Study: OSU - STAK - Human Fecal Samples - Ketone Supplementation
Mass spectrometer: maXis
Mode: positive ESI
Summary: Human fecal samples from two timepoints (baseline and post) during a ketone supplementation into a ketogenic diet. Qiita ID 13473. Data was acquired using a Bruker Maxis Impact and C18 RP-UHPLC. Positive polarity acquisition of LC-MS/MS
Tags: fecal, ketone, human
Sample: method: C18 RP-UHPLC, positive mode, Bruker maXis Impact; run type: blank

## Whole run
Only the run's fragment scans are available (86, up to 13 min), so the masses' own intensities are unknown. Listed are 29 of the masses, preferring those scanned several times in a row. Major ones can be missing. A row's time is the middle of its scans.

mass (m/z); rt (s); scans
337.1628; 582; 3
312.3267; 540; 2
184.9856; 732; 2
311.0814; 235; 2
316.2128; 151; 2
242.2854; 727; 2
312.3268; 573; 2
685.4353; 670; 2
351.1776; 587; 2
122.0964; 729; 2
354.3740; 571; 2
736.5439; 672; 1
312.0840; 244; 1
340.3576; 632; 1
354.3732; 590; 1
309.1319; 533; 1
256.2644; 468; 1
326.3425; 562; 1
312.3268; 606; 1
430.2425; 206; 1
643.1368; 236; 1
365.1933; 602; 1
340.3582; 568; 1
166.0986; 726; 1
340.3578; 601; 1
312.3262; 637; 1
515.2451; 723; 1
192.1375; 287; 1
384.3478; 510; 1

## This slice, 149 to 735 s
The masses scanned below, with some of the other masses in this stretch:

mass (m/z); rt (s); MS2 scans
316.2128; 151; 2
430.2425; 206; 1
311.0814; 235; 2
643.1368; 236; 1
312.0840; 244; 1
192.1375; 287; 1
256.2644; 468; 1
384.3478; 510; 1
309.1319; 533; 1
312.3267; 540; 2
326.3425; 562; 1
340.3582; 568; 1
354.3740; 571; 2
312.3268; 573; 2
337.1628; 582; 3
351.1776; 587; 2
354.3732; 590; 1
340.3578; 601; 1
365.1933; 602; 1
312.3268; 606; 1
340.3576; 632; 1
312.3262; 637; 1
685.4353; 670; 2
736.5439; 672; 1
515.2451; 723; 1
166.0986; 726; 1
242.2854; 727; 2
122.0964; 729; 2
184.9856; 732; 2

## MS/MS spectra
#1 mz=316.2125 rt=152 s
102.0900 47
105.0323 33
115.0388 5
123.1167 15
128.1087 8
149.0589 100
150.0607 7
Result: Small ions: 123.1167 C9H15+, 115.0388 C5H7O3+.

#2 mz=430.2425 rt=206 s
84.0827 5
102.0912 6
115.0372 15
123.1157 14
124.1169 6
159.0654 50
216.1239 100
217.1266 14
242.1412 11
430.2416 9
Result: [M+H]+ of C21H35NO8, probably COC(=O)CCC(=O)OCCN1C(C)(C)CC(OC(=O)CCC(=O)OC)CC1(C)C. Class: Carboxylic acids and derivatives.
Chance of each structure for C21H35NO8 [M+H]+:
- COC(=O)CCC(=O)OCCN1C(C)(C)CC(OC(=O)CCC(=O)OC)CC1(C)C (0.78)
- something else (0.22)
Annotated peaks:
- m/z 102.0912 C5H12NO+
- m/z 115.0372 C5H7O3+ (*C(=O)CCC(=O)OC)
- m/z 123.1157 C9H15+
- m/z 159.0654 C7H11O4+ (*CCOC(=O)CCC(=O)OC)
- m/z 216.1239 C10H18NO4+
- m/z 430.2416 C21H36NO8+ precursor

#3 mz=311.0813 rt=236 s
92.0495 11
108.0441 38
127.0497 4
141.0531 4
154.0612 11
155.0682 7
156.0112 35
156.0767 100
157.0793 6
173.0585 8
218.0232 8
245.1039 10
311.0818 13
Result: [M+H]+ of C12H14N4O4S, probably Sulfadimethoxine, COc1cc(NS(=O)(=O)c2ccc(N)cc2)nc(OC)n1.
Chance of each structure for C12H14N4O4S [M+H]+:
- Sulfadimethoxine, COc1cc(NS(=O)(=O)c2ccc(N)cc2)nc(OC)n1 (0.79)
- sulphamoprine, COc1cc(OC)nc(NS(=O)(=O)c2ccc(N)cc2)n1 (0.09)
- Sulfadoxine, COc1ncnc(NS(=O)(=O)c2ccc(N)cc2)c1OC (0.05)
- something else (0.07)
Annotated peaks:
- m/z 92.0495 C6H6N+ (*c1ccc(N)cc1)
- m/z 108.0441 C6H6NO+
- m/z 127.0497 C5H7N2O2+
- m/z 154.0612 C6H8N3O2+ (*Nc1cc(OC)nc(OC)n1)
- m/z 156.0112 C6H6NO2S+ (*S(=O)(=O)c1ccc(N)cc1)
- m/z 156.0767 C6H10N3O2+ (*Nc1cc(OC)nc(OC)n1)
- m/z 218.0232 C6H8N3O4S+ (*S(=O)(=O)Nc1cc(OC)nc(OC)n1)
- m/z 245.1039 C12H13N4O2+
- m/z 311.0818 C12H15N4O4S+ precursor

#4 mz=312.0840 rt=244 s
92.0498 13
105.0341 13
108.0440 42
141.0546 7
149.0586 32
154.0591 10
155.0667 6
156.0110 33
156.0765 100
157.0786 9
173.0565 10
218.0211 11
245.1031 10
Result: [M+H]+ of C12H14N4O4S; best candidate, uncertain: Sulfadimethoxine, COc1cc(NS(=O)(=O)c2ccc(N)cc2)nc(OC)n1. The selected precursor is its M+1 isotope peak.

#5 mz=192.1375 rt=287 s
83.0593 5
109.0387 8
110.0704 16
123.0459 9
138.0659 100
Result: Best ion formula, uncertain: C12H18NO+. Some main peaks are unassigned, so the spectrum may be mixed.

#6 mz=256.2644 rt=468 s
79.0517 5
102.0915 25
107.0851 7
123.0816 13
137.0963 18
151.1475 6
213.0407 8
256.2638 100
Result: Composition C16H34NO+; not identified further. A better scan would help confirm this.

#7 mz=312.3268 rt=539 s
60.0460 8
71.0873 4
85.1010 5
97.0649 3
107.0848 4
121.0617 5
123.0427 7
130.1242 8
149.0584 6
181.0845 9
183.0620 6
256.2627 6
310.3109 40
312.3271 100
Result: Ion C20H42NO+, likely [M+H]+ of C20H41NO; structure open.

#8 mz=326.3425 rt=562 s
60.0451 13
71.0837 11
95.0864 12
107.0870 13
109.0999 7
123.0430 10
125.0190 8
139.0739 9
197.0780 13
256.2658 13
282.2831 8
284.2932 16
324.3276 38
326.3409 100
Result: Best ion formula, uncertain: C21H44NO+. A better scan would help confirm this.

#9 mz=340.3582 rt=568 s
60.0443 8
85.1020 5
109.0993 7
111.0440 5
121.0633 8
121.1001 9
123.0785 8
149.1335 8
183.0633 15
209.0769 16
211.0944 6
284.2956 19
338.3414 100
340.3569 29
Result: Ion C22H46NO+, likely [M+H]+ of C22H45NO; structure open.

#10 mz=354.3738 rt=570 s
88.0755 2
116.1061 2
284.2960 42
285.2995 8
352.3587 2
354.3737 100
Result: Ion C23H48NO+, likely [M+H]+ of C23H47NO; structure open. Class: Fatty Acyls.
Annotated peaks:
- m/z 88.0755 C4H10NO+
- m/z 116.1061 C6H14NO+
- m/z 284.2960 C18H38NO+
- m/z 354.3737 C23H48NO+ precursor

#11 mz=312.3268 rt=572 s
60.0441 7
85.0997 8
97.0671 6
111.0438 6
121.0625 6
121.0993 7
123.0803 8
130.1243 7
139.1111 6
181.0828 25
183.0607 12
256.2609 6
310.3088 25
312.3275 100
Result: Ion C20H42NO+, likely [M+H]+ of C20H41NO; structure open.

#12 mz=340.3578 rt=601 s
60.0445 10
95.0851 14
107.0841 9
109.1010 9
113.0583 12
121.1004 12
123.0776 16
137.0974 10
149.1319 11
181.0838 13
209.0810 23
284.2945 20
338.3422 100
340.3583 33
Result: Ion C22H46NO+, likely [M+H]+ of C22H45NO; structure open.

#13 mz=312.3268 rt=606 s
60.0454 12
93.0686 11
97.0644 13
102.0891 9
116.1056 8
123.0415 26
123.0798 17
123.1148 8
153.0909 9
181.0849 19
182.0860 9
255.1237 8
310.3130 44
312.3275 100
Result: Best ion formula, uncertain: C20H42NO+. A better scan would help confirm this.

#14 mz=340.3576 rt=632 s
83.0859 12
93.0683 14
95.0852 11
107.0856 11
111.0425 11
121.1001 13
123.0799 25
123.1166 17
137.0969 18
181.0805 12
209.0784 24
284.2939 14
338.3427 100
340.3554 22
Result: Ion C22H46NO+, likely [M+H]+ of C22H45NO; structure open.

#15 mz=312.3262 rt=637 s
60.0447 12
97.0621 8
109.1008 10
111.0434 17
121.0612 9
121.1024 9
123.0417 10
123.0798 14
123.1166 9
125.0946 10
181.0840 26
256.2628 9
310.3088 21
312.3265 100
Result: Best ion formula, uncertain: C20H42NO+. A better scan would help confirm this.

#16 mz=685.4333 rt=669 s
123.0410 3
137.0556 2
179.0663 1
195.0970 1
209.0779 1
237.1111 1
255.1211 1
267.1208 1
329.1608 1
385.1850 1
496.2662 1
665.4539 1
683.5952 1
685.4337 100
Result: Best ion formula, uncertain: C42H63NaO4P+. This ion alone may not settle the call.

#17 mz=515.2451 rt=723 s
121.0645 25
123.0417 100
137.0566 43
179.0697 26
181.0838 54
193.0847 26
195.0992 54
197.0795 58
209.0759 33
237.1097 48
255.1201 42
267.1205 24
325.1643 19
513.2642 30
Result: Best ion formula, uncertain: C21H35N6O9+. The call may need more than this one scan.
Annotated peaks:
- m/z 121.0645 C8H9O+
- m/z 179.0697 C10H11O3+

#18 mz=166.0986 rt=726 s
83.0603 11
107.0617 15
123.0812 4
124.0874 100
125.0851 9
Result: Ion C8H12N3O+, likely [M+H]+ of C8H11N3O; structure open.
Chance of each structure for C8H11N3O [M+H]+:
- N-(2,5-dimethylpyrimidin-4-yl)acetamide, CC(=O)Nc1nc(C)ncc1C (in silico) (0.09)
- CC(=O)Nc1cnc(C)nc1C (in silico) (0.04)
- CC(=O)Nc1nc(C)cnc1C (in silico) (0.04)
- something else (0.83)
Annotated peaks:
- m/z 83.0603 C4H7N2+
- m/z 107.0617 C6H7N2+
- m/z 124.0874 C6H10N3+

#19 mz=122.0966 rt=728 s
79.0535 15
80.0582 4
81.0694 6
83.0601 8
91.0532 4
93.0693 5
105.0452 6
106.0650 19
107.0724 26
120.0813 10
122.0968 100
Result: Ion C8H12N+, likely [M+H]+ of C8H11N; structure open.
Chance of each structure for C8H11N [M+H]+:
- 2,4,6-Trimethylpyridine, Cc1cc(C)nc(C)c1 (0.21)
- 3,5-Xylidine, Cc1cc(C)cc(N)c1 (0.04)
- 2,3-Xylidine, Cc1cccc(N)c1C (0.03)
- 2,4-Dimethylaniline, Cc1ccc(N)c(C)c1 (0.03)
- something else (0.69)
Annotated peaks:
- m/z 79.0535 C6H7+
- m/z 81.0694 C6H9+
- m/z 91.0532 C7H7+
- m/z 93.0693 C7H9+
- m/z 106.0650 C7H8N+
- m/z 122.0968 C8H12N+ precursor

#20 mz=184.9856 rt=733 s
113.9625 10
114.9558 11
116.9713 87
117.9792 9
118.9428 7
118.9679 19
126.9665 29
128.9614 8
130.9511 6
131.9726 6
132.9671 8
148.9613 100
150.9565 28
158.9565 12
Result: Reads as inorganic or metal-containing ion.

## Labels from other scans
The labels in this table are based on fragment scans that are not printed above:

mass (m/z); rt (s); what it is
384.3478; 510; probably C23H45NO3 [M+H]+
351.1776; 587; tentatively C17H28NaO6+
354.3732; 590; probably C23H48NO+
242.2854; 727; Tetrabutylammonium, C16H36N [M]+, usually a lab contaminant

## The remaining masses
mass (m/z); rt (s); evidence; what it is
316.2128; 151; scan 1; unlabelled
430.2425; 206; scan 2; likely COC(=O)CCC(=O)OCCN1C(C)(C)CC(OC(=O)CCC(=O)OC)CC1(C)C, C21H35NO8 [M+H]+, usually a lab contaminant
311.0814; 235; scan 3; likely Sulfadimethoxine, C12H14N4O4S [M+H]+, often an added standard
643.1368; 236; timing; probably [2M+Na]+ of the molecule that gives 311.0814 (likely Sulfadimethoxine), often an added standard
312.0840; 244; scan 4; perhaps an isotope peak of C12H15N4O4S+
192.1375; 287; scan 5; tentatively C12H18NO+ (the spectrum may be mixed)
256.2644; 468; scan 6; probably C16H34NO+
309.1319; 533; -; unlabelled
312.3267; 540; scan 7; probably C20H41NO [M+H]+
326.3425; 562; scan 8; tentatively C21H44NO+
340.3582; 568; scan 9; probably C22H45NO [M+H]+
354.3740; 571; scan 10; probably C23H47NO [M+H]+
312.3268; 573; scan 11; probably C20H41NO [M+H]+
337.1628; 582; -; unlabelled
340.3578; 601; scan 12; probably C22H45NO [M+H]+
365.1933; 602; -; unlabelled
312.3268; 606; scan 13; tentatively C20H42NO+
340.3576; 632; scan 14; probably C22H45NO [M+H]+
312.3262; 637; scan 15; tentatively C20H42NO+
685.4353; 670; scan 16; tentatively C42H63NaO4P+
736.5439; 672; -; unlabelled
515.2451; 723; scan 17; tentatively C21H35N6O9+
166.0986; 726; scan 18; probably C8H11N3O [M+H]+
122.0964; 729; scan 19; probably C8H11N [M+H]+
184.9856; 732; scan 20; probably an inorganic or metal-containing ion

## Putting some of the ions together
- At 235 s, 2 masses probably come from one molecule, likely Sulfadimethoxine (C12H14N4O4S), often an added standard: 311.0814 [M+H]+ and 643.1368 [2M+Na]+.